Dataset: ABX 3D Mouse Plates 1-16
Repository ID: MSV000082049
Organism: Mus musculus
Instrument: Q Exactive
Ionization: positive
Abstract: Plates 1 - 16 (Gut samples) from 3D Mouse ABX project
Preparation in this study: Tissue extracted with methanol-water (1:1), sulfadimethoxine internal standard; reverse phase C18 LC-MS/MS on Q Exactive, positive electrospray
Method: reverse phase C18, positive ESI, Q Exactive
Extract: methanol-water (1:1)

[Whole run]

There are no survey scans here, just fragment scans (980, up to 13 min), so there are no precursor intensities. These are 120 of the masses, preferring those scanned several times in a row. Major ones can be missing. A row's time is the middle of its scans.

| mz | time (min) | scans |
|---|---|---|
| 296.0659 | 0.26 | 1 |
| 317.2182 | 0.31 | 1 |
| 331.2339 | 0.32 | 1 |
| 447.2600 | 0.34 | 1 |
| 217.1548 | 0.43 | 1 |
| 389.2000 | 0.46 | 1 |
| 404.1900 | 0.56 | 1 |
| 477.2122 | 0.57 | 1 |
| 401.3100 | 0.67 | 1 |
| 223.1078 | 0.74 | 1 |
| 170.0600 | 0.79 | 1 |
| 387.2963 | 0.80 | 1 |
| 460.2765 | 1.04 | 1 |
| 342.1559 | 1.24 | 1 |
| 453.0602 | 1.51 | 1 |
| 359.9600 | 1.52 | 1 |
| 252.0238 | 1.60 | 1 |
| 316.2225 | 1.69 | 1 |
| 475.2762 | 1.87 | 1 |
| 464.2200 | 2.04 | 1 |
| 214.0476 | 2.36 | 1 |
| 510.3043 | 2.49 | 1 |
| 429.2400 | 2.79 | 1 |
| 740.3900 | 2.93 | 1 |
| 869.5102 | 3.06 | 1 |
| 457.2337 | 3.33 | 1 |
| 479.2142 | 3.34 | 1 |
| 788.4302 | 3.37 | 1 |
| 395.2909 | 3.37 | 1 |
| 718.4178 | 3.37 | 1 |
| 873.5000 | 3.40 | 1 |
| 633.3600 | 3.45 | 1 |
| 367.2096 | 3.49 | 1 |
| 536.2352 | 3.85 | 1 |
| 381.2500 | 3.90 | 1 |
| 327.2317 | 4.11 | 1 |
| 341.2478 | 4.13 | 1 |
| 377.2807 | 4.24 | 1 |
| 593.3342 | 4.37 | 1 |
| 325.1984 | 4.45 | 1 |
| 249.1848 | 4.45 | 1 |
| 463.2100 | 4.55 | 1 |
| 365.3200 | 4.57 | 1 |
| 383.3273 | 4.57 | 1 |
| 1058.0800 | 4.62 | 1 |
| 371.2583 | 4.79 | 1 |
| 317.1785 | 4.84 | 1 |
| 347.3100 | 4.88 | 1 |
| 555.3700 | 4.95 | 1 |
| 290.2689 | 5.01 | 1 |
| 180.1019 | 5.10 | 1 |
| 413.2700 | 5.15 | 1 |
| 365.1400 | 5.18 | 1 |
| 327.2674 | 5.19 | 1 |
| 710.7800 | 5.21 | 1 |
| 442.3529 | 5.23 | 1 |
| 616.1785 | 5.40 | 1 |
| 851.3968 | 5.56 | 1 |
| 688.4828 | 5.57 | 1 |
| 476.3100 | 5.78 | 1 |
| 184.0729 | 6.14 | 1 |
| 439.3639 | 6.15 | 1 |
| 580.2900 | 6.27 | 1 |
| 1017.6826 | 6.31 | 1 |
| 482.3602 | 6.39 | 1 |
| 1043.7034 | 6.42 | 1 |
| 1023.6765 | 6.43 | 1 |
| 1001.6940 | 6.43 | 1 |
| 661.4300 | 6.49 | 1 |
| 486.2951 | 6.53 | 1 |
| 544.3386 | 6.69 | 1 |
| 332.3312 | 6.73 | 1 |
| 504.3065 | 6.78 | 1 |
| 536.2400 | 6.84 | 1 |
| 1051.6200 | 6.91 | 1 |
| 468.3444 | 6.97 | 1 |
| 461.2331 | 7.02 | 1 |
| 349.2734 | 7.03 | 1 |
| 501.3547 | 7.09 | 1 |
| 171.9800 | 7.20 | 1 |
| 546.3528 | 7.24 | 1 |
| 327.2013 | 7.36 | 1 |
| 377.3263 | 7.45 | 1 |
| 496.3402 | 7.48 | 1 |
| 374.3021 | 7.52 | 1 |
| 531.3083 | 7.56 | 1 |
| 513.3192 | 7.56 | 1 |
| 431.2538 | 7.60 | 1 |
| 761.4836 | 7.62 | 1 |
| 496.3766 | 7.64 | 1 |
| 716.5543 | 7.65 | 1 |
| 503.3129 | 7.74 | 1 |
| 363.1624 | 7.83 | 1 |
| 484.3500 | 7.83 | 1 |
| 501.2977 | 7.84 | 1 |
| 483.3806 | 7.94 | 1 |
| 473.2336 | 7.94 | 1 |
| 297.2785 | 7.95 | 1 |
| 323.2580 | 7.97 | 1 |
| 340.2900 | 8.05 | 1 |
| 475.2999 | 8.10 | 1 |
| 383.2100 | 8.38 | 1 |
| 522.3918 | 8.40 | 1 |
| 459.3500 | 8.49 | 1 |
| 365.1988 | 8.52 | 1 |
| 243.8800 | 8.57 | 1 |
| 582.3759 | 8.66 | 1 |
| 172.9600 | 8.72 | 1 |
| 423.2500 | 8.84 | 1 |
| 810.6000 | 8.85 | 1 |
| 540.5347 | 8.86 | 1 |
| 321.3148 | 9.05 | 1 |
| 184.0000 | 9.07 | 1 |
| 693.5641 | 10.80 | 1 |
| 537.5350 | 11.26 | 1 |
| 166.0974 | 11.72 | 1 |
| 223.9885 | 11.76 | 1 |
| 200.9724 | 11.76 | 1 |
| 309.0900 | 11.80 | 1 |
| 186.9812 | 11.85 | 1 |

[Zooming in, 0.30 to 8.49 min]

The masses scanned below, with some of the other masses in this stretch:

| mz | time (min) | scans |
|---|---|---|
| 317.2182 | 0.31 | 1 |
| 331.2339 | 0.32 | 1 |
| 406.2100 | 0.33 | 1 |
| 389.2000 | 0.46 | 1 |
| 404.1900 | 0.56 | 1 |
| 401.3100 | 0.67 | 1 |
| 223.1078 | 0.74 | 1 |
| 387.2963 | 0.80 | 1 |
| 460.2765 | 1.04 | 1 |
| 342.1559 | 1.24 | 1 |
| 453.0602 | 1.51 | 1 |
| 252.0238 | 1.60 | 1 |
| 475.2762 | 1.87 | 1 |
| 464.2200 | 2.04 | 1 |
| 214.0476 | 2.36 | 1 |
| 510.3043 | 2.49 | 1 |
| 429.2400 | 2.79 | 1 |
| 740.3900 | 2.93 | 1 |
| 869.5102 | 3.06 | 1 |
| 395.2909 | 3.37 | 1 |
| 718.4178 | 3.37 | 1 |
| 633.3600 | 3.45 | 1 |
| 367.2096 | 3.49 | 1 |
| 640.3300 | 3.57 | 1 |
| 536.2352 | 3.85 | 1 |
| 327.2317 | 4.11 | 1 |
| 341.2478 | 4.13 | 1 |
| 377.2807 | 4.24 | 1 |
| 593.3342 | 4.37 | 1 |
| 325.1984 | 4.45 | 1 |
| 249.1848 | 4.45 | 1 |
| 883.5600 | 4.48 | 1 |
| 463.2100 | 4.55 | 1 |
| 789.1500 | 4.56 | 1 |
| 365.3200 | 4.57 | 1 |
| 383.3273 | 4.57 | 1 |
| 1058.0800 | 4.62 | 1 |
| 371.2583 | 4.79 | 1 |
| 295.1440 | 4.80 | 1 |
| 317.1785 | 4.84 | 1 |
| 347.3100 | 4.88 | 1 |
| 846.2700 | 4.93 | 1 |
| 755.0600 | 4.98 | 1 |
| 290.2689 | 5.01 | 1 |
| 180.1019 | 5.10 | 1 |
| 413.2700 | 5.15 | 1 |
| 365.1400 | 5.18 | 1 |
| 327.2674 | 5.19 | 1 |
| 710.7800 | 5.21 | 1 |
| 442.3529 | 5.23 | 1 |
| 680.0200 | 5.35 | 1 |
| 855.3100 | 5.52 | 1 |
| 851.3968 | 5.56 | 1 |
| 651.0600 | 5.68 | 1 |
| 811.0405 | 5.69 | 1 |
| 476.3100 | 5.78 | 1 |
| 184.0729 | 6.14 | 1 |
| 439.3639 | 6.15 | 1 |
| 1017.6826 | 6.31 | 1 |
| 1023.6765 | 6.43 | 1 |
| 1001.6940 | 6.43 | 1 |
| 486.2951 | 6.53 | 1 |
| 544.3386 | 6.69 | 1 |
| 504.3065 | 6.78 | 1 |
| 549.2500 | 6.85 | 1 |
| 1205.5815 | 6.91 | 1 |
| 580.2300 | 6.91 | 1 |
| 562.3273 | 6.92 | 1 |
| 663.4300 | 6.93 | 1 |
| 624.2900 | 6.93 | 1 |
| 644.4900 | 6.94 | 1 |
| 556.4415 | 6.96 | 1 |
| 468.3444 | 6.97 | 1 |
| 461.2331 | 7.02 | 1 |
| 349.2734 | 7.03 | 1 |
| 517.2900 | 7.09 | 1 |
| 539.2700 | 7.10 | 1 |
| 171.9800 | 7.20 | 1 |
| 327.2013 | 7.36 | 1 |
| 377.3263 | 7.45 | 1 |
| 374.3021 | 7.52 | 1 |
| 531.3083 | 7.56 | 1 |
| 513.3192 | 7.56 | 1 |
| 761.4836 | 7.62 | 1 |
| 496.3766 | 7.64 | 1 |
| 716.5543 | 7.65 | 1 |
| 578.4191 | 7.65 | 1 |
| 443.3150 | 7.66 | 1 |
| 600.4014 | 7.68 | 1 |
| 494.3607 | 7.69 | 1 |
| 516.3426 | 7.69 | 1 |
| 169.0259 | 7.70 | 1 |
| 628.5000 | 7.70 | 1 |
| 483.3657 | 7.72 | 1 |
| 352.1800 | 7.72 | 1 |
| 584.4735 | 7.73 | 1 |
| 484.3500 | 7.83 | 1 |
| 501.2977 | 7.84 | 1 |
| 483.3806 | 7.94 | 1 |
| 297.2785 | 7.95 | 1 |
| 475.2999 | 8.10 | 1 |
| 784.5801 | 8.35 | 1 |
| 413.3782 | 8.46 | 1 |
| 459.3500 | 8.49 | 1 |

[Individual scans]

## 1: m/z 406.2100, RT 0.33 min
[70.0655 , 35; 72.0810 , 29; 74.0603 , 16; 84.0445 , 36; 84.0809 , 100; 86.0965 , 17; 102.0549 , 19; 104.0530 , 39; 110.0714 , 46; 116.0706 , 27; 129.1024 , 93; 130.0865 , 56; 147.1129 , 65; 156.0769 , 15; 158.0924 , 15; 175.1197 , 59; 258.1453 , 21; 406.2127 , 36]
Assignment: By mass alone: 158.0924 C6H12N3O2+, 156.0769 C6H10N3O2+, 147.1129 C6H15N2O2+, 130.0865 C6H12NO2+, 129.1024 C6H13N2O+, 116.0706 C5H10NO2+, 110.0714 C5H8N3+, 102.0549 C4H8NO2+, 86.0965 C5H12N+, 84.0809 C5H10N+, 84.0445 C4H6NO+, 74.0603 C3H8NO+, 72.0810 C4H10N+, 70.0655 C4H8N+. Ranked ion formulas (unconfirmed): C16H32N5O5S+ 0.17. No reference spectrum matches.

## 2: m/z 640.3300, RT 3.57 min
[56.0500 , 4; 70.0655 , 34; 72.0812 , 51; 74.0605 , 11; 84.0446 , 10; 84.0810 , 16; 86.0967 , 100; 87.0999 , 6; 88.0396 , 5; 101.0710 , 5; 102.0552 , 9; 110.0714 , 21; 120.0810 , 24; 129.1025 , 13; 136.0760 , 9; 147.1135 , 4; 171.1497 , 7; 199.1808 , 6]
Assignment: Best ion formula, uncertain: C31H47N5NaO8+. This ion alone may not settle the call. Confidence 0.65.
Peaks:
  56.0500 C3H6N+
  70.0655 C4H8N+
  72.0812 C4H10N+
  74.0605 C3H8NO+
  84.0446 C4H6NO+
  84.0810 C5H10N+
  86.0967 C5H12N+
  88.0396 C3H6NO2+
  101.0710 C4H9N2O+
  102.0552 C4H8NO2+
  110.0714 C5H8N3+
  120.0810 C8H10N+
  129.1025 C6H13N2O+
  136.0760 C8H10NO+
  147.1135 C6H15N2O2+
  171.1497 C9H19N2O+
  199.1808 C11H23N2O+

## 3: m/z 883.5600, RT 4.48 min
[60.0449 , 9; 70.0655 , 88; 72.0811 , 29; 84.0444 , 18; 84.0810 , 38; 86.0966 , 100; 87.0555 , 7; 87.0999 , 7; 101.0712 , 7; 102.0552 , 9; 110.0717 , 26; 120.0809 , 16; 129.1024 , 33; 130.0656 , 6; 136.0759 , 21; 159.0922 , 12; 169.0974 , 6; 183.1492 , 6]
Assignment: By mass alone: 169.0974 C8H13N2O2+, 159.0922 C10H11N2+, 136.0759 C8H10NO+, 130.0656 C9H8N+, 129.1024 C6H13N2O+, 120.0809 C8H10N+, 110.0717 C5H8N3+, 102.0552 C4H8NO2+, 101.0712 C4H9N2O+, 87.0555 C3H7N2O+, 86.0966 C5H12N+, 84.0810 C5H10N+, 84.0444 C4H6NO+, 72.0811 C4H10N+, 70.0655 C4H8N+, 60.0449 C2H6NO+. No confident formula. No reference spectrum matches.

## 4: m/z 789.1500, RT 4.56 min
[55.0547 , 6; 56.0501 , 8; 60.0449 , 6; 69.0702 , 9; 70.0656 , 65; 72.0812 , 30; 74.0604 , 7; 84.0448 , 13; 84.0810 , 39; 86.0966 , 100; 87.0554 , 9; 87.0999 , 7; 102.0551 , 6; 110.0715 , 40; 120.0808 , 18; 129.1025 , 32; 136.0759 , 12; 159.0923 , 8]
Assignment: By mass alone: 159.0923 C10H11N2+, 136.0759 C8H10NO+, 129.1025 C6H13N2O+, 120.0808 C8H10N+, 110.0715 C5H8N3+, 102.0551 C4H8NO2+, 87.0554 C3H7N2O+, 86.0966 C5H12N+, 84.0810 C5H10N+, 84.0448 C4H6NO+, 74.0604 C3H8NO+, 72.0812 C4H10N+, 70.0656 C4H8N+, 69.0702 C5H9+, 60.0449 C2H6NO+, 56.0501 C3H6N+, 55.0547 C4H7+. No confident formula. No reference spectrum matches.

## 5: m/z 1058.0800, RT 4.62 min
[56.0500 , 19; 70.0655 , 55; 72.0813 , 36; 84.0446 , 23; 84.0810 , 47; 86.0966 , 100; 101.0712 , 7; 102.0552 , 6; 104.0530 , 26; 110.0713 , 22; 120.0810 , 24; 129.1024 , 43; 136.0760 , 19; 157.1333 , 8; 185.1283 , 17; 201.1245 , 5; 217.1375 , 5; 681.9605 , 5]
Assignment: By mass alone: 136.0760 C8H10NO+, 129.1024 C6H13N2O+, 120.0810 C8H10N+, 110.0713 C5H8N3+, 102.0552 C4H8NO2+, 101.0712 C4H9N2O+, 86.0966 C5H12N+, 84.0810 C5H10N+, 84.0446 C4H6NO+, 72.0813 C4H10N+, 70.0655 C4H8N+, 56.0500 C3H6N+. No confident formula. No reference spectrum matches.

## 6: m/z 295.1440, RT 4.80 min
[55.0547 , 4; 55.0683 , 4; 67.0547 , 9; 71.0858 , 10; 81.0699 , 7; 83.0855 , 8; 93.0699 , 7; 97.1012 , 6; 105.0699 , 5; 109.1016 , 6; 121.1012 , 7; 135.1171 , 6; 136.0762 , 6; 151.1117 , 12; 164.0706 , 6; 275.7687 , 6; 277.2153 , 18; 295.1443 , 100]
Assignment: By mass alone: 151.1117 C10H15O+, 136.0762 C8H10NO+, 135.1171 C10H15+, 121.1012 C9H13+, 109.1016 C8H13+, 105.0699 C8H9+, 97.1012 C7H13+, 93.0699 C7H9+, 83.0855 C6H11+, 81.0699 C6H9+, 71.0858 C5H11+, 67.0547 C5H7+, 55.0547 C4H7+. No confident formula. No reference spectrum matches.

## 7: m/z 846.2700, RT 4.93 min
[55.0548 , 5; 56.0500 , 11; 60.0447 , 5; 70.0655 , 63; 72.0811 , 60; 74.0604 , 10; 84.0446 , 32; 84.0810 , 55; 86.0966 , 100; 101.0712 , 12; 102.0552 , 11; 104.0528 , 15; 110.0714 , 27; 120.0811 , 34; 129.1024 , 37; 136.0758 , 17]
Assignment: By mass alone: 136.0758 C8H10NO+, 129.1024 C6H13N2O+, 120.0811 C8H10N+, 110.0714 C5H8N3+, 102.0552 C4H8NO2+, 101.0712 C4H9N2O+, 86.0966 C5H12N+, 84.0810 C5H10N+, 84.0446 C4H6NO+, 74.0604 C3H8NO+, 72.0811 C4H10N+, 70.0655 C4H8N+, 56.0500 C3H6N+. No confident formula. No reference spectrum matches.

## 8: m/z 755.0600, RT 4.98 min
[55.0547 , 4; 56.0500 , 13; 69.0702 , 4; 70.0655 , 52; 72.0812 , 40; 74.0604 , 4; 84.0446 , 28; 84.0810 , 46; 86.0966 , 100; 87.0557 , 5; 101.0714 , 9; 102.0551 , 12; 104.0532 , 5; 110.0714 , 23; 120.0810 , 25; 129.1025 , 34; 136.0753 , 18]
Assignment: By mass alone: 129.1025 C6H13N2O+, 120.0810 C8H10N+, 110.0714 C5H8N3+, 102.0551 C4H8NO2+, 101.0714 C4H9N2O+, 86.0966 C5H12N+, 84.0810 C5H10N+, 84.0446 C4H6NO+, 72.0812 C4H10N+, 70.0655 C4H8N+, 56.0500 C3H6N+. No confident formula. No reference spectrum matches.

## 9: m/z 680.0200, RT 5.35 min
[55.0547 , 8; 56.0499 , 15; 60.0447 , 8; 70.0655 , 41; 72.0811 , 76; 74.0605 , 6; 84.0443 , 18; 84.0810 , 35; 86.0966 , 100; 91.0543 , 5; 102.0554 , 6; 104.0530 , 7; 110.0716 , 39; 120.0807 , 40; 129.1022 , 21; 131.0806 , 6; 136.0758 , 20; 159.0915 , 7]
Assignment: By mass alone: 159.0915 C10H11N2+, 136.0758 C8H10NO+, 129.1022 C6H13N2O+, 120.0807 C8H10N+, 110.0716 C5H8N3+, 102.0554 C4H8NO2+, 91.0543 C7H7+, 86.0966 C5H12N+, 84.0810 C5H10N+, 84.0443 C4H6NO+, 74.0605 C3H8NO+, 72.0811 C4H10N+, 70.0655 C4H8N+, 60.0447 C2H6NO+, 56.0499 C3H6N+, 55.0547 C4H7+. No confident formula. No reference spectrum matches.

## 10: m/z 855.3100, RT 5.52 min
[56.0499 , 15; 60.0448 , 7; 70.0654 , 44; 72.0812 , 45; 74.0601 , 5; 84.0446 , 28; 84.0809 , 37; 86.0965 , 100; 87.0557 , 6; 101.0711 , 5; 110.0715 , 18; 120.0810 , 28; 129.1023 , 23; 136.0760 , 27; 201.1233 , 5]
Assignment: By mass alone: 136.0760 C8H10NO+, 129.1023 C6H13N2O+, 120.0810 C8H10N+, 110.0715 C5H8N3+, 87.0557 C3H7N2O+, 86.0965 C5H12N+, 84.0809 C5H10N+, 84.0446 C4H6NO+, 74.0601 C3H8NO+, 72.0812 C4H10N+, 70.0654 C4H8N+, 60.0448 C2H6NO+, 56.0499 C3H6N+. No confident formula. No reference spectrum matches.

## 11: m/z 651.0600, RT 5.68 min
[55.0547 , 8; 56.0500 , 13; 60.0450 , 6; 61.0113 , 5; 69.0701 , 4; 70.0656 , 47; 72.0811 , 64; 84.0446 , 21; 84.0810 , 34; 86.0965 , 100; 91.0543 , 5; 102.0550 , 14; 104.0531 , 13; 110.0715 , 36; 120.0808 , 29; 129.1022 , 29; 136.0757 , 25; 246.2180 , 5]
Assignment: By mass alone: 136.0757 C8H10NO+, 129.1022 C6H13N2O+, 120.0808 C8H10N+, 110.0715 C5H8N3+, 102.0550 C4H8NO2+, 86.0965 C5H12N+, 84.0810 C5H10N+, 84.0446 C4H6NO+, 72.0811 C4H10N+, 70.0656 C4H8N+, 60.0450 C2H6NO+, 56.0500 C3H6N+, 55.0547 C4H7+. No confident formula. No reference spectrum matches.

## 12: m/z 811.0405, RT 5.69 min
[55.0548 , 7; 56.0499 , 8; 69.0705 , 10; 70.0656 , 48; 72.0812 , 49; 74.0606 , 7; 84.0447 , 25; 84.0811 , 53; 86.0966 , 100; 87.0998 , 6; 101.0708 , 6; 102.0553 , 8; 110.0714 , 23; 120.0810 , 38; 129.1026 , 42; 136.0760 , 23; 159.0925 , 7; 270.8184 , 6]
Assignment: By mass alone: 159.0925 C10H11N2+, 136.0760 C8H10NO+, 129.1026 C6H13N2O+, 120.0810 C8H10N+, 110.0714 C5H8N3+, 102.0553 C4H8NO2+, 101.0708 C4H9N2O+, 86.0966 C5H12N+, 84.0811 C5H10N+, 84.0447 C4H6NO+, 74.0606 C3H8NO+, 72.0812 C4H10N+, 70.0656 C4H8N+, 69.0705 C5H9+, 56.0499 C3H6N+, 55.0548 C4H7+. No confident formula. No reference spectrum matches.

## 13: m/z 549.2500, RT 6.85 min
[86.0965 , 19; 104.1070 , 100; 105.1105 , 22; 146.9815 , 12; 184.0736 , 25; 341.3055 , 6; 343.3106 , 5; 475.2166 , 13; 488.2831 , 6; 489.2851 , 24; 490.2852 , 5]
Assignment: By mass alone: 104.1070 C5H14NO+, 86.0965 C5H12N+. No confident formula. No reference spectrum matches.

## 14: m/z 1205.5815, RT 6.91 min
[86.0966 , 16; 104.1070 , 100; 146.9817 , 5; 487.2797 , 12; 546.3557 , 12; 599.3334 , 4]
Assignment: By mass alone: 104.1070 C5H14NO+, 86.0966 C5H12N+. No confident formula. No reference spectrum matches.

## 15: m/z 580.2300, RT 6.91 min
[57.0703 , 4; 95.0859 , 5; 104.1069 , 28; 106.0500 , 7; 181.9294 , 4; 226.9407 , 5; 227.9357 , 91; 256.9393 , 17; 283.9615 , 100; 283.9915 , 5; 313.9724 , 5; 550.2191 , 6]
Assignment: By mass alone: 106.0500 C3H8NO3+, 104.1069 C5H14NO+. No confident formula. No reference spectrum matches.

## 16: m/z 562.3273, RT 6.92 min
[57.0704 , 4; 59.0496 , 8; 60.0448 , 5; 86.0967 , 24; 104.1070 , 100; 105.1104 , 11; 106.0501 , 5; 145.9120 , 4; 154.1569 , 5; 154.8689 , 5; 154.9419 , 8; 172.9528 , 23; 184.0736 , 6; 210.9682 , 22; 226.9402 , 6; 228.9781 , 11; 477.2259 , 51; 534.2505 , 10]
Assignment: Likely the lipid LPC 18:0 (C26H54NO7P, [M+K]+). Confidence 0.72.
Peaks:
  57.0704 C4H9+
  59.0496 C3H7O+
  60.0448 C2H6NO+
  86.0967 C5H12N+
  104.1070 C5H14NO+
  106.0501 C3H8NO3+

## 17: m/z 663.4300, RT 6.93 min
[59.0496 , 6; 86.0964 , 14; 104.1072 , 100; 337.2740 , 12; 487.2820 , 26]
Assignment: Best ion formula, uncertain: C31H65N2NaO9P+. This ion alone may not settle the call. Confidence 0.51.
Peaks:
  59.0496 C3H7O+
  86.0964 C5H12N+
  104.1072 C5H14NO+
  487.2820 C23H45NaO7P+

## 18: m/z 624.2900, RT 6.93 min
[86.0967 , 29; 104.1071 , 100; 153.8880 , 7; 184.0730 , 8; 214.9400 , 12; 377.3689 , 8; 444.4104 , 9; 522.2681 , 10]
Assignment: By mass alone: 104.1071 C5H14NO+, 86.0967 C5H12N+. No confident formula. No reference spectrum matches.

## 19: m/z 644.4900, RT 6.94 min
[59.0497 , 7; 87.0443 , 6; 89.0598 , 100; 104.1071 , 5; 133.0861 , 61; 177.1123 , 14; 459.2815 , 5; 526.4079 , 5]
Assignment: C32H70NO11+; most likely C32H66O11 as [M+NH4]+. No structure assigned. Confidence 0.88. Likely class: Organooxygen compounds.
Peaks:
  59.0497 C3H7O+
  87.0443 C4H7O2+
  89.0598 C4H9O2+
  133.0861 C6H13O3+
  177.1123 C8H17O4+
  459.2815 C20H43O11+
Possible structures for C32H66O11 [M+NH4]+ (probability):
  CCCCCCCCCCCCOCCOCCOCCOCCOCCOCCOCCOCCOCCOCCO: 37%
  CC(C)CC(C)CC(CC(C)C)OCCOCCOCCOCCOCCOCCOCCOCCOCCOCCO: 6%
  CCCCCCCCCCC(C)OCCOCCOCCOCCOCCOCCOCCOCCOCCOCCO (in silico): 4%
  something else: 53%

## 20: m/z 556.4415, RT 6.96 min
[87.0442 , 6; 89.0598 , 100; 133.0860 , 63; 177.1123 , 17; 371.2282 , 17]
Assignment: [M+NH4]+ of C28H58O9; probably Octaethylene glycol monododecyl ether, CCCCCCCCCCCCOCCOCCOCCOCCOCCOCCOCCOCCO or a near isomer. Confidence 0.74. Likely class: Organooxygen compounds.
Peaks:
  87.0442 C4H7O2+
  89.0598 C4H9O2+
  133.0860 C6H13O3+
  177.1123 C8H17O4+
  371.2282 C16H35O9+

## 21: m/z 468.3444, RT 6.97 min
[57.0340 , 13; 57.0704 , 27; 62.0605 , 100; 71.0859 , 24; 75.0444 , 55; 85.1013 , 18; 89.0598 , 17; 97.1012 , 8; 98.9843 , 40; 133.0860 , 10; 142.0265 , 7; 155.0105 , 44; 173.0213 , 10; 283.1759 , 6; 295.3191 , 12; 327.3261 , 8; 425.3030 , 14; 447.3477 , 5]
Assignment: Likely the lipid LPE O-18:0 (C23H50NO6P, [M+H]+). Confidence 0.71.
Peaks:
  57.0340 C3H5O+
  57.0704 C4H9+
  62.0605 C2H8NO+
  71.0859 C5H11+
  75.0444 C3H7O2+
  85.1013 C6H13+
  97.1012 C7H13+
  98.9843 H4O4P+
  142.0265 C2H9NO4P+
  155.0105 C3H8O5P+
  173.0213 C3H10O6P+
  327.3261 C21H43O2+
  425.3030 C21H46O6P+ (loss of C2H5N)

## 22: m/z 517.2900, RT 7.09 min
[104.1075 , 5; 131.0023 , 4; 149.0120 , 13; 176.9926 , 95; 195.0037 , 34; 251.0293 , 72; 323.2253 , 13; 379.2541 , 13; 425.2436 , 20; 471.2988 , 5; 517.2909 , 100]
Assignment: Tentatively the lipid LPG O-18:2 (C24H47O8P, [M+Na]+). Confidence 0.64.
Peaks:
  176.9926 C3H7NaO5P+
  195.0037 C3H9NaO6P+
  251.0293 C6H13NaO7P+
  425.2436 C21H39NaO5P+ (loss of C3H8O3)
  517.2909 C24H47NaO8P+ (precursor)

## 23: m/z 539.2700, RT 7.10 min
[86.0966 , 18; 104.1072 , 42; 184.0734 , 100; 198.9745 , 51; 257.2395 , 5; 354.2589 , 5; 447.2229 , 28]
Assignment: Elutes with scan 22, and the two masses fit one molecule, C24H47O8P, as [M+Na]+ there and [M+2Na-H]+ here. Without that clue: By mass alone: 104.1072 C5H14NO+, 86.0966 C5H12N+. No confident formula. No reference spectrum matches.

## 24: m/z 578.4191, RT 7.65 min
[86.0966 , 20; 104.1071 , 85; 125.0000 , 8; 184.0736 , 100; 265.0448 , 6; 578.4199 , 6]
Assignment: lysophosphatidylcholine; LPC 22:1; C30H60NO7P; [M+H]+. The chain is known only by its carbons and double bonds.
Peaks:
  86.0966 C5H12N+
  104.1071 C5H14NO+
  125.0000 C2H6O4P+
  184.0736 C5H15NO4P+
  578.4199 C30H61NO7P+ (precursor)

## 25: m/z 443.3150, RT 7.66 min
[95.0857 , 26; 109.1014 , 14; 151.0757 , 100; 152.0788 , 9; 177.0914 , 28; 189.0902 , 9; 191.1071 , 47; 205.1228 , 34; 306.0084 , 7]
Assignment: C28H43O4+; most likely C28H42O4 as [M+H]+. No structure assigned. Confidence 0.93.
Peaks:
  95.0857 C7H11+
  109.1014 C8H13+
  151.0757 C9H11O2+
  177.0914 C11H13O2+
  191.1071 C12H15O2+
  205.1228 C13H17O2+
Possible structures for C28H42O4 [M+H]+ (probability):
  CC(=CCCC1(C)CCc2c(C)c(O)cc(C)c2O1)CCC=C(C)CCCC(C)C(=O)O: 14%
  CC(=CCCC1(C)CCc2cc(O)c(C)c(C)c2O1)CCC=C(C)CCCC(C)C(=O)O (in silico): 10%
  COC(=O)C(C)CCCC(C)=CCCC(C)=CCCC1(C)CCc2cc(O)cc(C)c2O1: 8%
  COc1cc(C)c2c(c1)CCC(C)(CCC=C(C)CCC=C(C)CCCC(C)C(=O)O)O2: 7%
  something else: 61%

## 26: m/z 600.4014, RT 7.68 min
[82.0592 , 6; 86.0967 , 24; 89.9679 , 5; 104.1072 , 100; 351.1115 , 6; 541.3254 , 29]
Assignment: Appears at about the same time as scan 24, and together they fit one molecule, C30H60NO7P, as [M+H]+ there and [M+Na]+ here. The ion is then C30H60NNaO7P+.
Peaks:
  86.0967 C5H12N+
  104.1072 C5H14NO+
  541.3254 C27H51NaO7P+ (loss of C3H9N)

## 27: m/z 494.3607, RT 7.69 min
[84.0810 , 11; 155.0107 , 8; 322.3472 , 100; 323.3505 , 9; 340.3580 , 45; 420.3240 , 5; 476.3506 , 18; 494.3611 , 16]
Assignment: [M+H]+ of LPE O-20:1, C25H52NO6P; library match, given at the level the spectrum supports. The chain is known only by its carbons and double bonds. Compound class: ether lysophosphatidylethanolamine.
Peaks:
  155.0107 C3H8O5P+
  322.3472 C22H44N+
  340.3580 C22H46NO+
  420.3240 C22H47NO4P+ (loss of C3H6O2)
  476.3506 C25H51NO5P+ (loss of H2O)
  494.3611 C25H53NO6P+ (precursor)

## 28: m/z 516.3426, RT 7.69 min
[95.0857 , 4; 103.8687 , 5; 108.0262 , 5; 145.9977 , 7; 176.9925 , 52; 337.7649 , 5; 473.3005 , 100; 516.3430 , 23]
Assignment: Comes out with scan 27, and the two masses fit one molecule, C25H52NO6P, as [M+H]+ there and [M+Na]+ here. Likely the lipid LPE O-20:1 (C25H52NO6P, [M+Na]+). Confidence 0.72.
Peaks:
  95.0857 C7H11+
  145.9977 C2H6NNaO3P+
  176.9925 C3H7NaO5P+
  473.3005 C23H47NaO6P+ (loss of C2H5N)
  516.3430 C25H52NNaO6P+ (precursor)

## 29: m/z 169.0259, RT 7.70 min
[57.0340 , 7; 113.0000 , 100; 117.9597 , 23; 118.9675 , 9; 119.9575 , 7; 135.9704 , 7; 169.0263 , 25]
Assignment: C4H10O5P+; most likely C4H9O5P as [M+H]+. No structure assigned. A better scan would help confirm this. Confidence 0.84.
Peaks:
  57.0340 C3H5O+
  113.0000 CH6O4P+ (loss of C3H4O)
  169.0263 C4H10O5P+ (precursor)
Possible structures for C4H9O5P [M+H]+ (probability):
  methyl oxiran-2-ylmethyl hydrogen phosphate, COP(=O)(O)OCC1CO1: 12%
  COP1(=O)OCC(O)CO1: 3%
  something else: 85%

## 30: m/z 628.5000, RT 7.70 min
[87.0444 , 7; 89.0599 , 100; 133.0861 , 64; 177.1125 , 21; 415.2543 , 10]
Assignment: [M+NH4]+ of C32H66O10; a weak lead is CCCCCCCCCCCCCCOCCOCCOCCOCCOCCOCCOCCOCCOCCO or something close to it. Confidence 0.66. Likely class: Organooxygen compounds.
Peaks:
  87.0444 C4H7O2+
  89.0599 C4H9O2+
  133.0861 C6H13O3+
  177.1125 C8H17O4+
  415.2543 C18H39O10+

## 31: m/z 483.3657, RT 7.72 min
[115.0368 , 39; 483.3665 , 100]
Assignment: C26H52NaO6+; most likely C26H52O6 as [M+Na]+. No structure assigned. A better scan would help confirm this. Confidence 0.80.
Peaks:
  115.0368 C3H8NaO3+
  483.3665 C26H52NaO6+ (precursor)

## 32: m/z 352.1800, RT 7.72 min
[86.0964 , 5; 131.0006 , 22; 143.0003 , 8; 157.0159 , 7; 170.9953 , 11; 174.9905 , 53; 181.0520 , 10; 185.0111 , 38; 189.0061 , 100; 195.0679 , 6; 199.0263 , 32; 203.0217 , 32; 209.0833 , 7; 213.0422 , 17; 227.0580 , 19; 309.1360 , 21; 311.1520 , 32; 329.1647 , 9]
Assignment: Reads as metal adduct ion. Confidence 0.76.

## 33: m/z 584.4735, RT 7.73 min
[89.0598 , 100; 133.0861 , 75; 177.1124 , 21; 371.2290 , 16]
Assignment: [M+NH4]+ of C30H62O9; a weak lead is CCCCCCCCCCCCCCOCCOCCOCCOCCOCCOCCOCCOCCO or something close to it. Confidence 0.60. Likely class: Organooxygen compounds.
Peaks:
  89.0598 C4H9O2+
  133.0861 C6H13O3+
  177.1124 C8H17O4+
  371.2290 C16H35O9+

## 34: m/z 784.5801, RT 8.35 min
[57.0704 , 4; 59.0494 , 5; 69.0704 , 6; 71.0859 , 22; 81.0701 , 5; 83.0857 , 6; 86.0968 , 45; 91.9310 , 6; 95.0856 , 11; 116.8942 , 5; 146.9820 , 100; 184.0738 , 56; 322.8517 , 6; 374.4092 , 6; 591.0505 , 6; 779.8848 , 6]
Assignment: Composition C42H84NNaO8P+; not identified further. Confidence 0.95. Likely class: Glycerophospholipids.
Peaks:
  57.0704 C4H9+
  59.0494 C3H7O+
  69.0704 C5H9+
  71.0859 C5H11+
  81.0701 C6H9+
  83.0857 C6H11+
  86.0968 C5H12N+
  95.0856 C7H11+
  146.9820 C2H5NaO4P+

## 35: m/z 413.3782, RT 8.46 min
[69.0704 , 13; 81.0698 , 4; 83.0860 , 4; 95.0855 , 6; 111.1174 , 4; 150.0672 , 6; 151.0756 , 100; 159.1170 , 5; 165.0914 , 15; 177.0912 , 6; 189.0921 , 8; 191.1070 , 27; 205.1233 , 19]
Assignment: By mass alone: 95.0855 C7H11+, 69.0704 C5H9+. No confident formula. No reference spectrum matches.

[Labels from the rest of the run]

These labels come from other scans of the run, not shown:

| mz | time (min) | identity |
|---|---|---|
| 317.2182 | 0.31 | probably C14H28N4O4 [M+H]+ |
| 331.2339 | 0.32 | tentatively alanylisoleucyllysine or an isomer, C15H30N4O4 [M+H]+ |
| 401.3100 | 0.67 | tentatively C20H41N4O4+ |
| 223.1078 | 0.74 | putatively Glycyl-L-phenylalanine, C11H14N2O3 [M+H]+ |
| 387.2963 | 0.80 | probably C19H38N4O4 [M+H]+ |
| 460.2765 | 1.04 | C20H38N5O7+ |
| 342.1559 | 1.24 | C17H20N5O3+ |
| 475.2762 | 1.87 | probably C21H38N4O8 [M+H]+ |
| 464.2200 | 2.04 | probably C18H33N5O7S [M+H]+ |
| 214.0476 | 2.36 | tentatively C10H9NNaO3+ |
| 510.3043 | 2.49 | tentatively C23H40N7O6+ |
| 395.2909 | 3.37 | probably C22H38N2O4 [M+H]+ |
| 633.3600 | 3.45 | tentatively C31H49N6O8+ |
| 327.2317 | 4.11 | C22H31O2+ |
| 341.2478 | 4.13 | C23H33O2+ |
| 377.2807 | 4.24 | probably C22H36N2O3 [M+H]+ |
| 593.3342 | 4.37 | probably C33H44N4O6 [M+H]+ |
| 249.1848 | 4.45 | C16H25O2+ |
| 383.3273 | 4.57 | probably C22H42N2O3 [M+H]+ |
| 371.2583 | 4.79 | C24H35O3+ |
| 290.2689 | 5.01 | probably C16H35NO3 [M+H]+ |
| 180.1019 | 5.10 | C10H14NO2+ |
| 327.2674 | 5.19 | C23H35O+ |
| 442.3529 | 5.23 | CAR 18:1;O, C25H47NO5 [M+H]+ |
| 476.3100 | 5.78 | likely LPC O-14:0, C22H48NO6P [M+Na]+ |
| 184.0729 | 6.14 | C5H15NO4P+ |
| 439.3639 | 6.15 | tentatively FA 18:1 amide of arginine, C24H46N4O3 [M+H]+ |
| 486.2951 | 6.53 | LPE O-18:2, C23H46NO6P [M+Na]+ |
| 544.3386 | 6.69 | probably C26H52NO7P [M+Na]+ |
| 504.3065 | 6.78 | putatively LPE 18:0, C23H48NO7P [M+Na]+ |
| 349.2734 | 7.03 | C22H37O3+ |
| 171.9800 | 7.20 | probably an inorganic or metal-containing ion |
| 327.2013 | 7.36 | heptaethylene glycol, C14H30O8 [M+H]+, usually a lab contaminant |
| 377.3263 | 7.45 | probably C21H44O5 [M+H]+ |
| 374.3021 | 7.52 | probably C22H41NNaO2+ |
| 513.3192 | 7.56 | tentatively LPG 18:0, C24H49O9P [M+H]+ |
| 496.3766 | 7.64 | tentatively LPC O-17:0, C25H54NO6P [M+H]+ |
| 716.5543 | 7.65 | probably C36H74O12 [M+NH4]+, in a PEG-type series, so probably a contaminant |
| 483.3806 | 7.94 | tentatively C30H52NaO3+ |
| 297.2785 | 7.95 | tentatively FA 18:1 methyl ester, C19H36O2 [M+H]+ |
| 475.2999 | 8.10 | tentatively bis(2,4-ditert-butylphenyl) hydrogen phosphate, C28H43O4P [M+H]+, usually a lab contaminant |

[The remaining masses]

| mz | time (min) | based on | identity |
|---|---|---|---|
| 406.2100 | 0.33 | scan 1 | not assigned |
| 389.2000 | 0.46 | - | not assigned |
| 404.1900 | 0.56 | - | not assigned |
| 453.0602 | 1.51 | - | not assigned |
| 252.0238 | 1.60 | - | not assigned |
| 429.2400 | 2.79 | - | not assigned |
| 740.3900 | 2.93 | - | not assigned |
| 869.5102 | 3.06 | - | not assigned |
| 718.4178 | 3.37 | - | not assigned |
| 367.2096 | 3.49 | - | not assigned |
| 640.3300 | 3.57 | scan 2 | tentatively C31H47N5NaO8+ |
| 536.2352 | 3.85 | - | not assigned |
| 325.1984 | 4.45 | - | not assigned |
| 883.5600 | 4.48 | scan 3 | not assigned |
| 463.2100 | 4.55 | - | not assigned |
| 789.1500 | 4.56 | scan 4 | not assigned |
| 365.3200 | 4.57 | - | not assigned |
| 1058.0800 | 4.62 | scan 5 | not assigned |
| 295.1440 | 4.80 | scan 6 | not assigned |
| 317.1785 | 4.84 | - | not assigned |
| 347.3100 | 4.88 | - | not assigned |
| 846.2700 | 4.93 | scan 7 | not assigned |
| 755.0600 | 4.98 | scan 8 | not assigned |
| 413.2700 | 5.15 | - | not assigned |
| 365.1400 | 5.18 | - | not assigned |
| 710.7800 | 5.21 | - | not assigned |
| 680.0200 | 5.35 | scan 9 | not assigned |
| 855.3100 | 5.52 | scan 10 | not assigned |
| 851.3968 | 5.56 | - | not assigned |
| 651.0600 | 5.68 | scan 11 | not assigned |
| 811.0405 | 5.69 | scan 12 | not assigned |
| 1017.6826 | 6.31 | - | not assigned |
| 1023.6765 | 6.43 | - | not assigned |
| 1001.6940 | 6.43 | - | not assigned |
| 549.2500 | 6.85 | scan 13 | not assigned |
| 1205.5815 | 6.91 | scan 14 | not assigned |
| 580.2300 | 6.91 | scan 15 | not assigned |
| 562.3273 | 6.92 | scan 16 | likely LPC 18:0, C26H54NO7P [M+K]+ |
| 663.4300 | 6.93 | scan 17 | tentatively C31H65N2NaO9P+ |
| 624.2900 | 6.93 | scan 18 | not assigned |
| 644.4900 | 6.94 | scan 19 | probably C32H66O11 [M+NH4]+ |
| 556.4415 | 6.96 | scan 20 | likely Octaethylene glycol monododecyl ether or an isomer, C28H58O9 [M+NH4]+, usually a lab contaminant |
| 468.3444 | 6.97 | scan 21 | likely LPE O-18:0, C23H50NO6P [M+H]+ |
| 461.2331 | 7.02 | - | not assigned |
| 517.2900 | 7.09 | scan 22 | tentatively LPG O-18:2, C24H47O8P [M+Na]+ |
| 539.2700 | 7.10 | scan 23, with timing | probably [M+2Na-H]+ of the molecule that gives 517.2900 (tentatively LPG O-18:2) |
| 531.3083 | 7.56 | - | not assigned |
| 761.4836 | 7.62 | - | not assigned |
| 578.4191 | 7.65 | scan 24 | LPC 22:1, C30H60NO7P [M+H]+ |
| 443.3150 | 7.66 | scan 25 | probably C28H42O4 [M+H]+ |
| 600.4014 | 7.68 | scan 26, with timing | probably [M+Na]+ of the molecule that gives 578.4191 (LPC 22:1) |
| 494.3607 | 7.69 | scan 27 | putatively LPE O-20:1, C25H52NO6P [M+H]+ |
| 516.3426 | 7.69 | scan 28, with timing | probably [M+Na]+ of the molecule that gives 494.3607 (putatively LPE O-20:1) |
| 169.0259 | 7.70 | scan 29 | probably C4H9O5P [M+H]+ |
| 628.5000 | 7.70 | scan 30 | tentatively CCCCCCCCCCCCCCOCCOCCOCCOCCOCCOCCOCCOCCOCCO or an isomer, C32H66O10 [M+NH4]+, usually a lab contaminant |
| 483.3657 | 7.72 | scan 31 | probably C26H52O6 [M+Na]+ |
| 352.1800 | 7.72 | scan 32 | probably a metal adduct ion |
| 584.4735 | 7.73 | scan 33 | tentatively CCCCCCCCCCCCCCOCCOCCOCCOCCOCCOCCOCCOCCO or an isomer, C30H62O9 [M+NH4]+, usually a lab contaminant |
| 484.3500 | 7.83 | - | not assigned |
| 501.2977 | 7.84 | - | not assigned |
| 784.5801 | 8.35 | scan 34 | C42H84NNaO8P+ |
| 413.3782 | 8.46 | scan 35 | not assigned |
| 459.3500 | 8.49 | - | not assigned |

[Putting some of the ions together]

- At 7.09 min, 2 masses probably come from one molecule, tentatively LPG O-18:2 (C24H47O8P): 517.2900 [M+Na]+ and 539.2700 [M+2Na-H]+.
- At 7.65 min, 2 masses probably come from one molecule, LPC 22:1 (C30H60NO7P): 578.4191 [M+H]+ and 600.4014 [M+Na]+.
- At 7.69 min, 2 masses probably come from one molecule, putatively LPE O-20:1 (C25H52NO6P): 494.3607 [M+H]+ and 516.3426 [M+Na]+.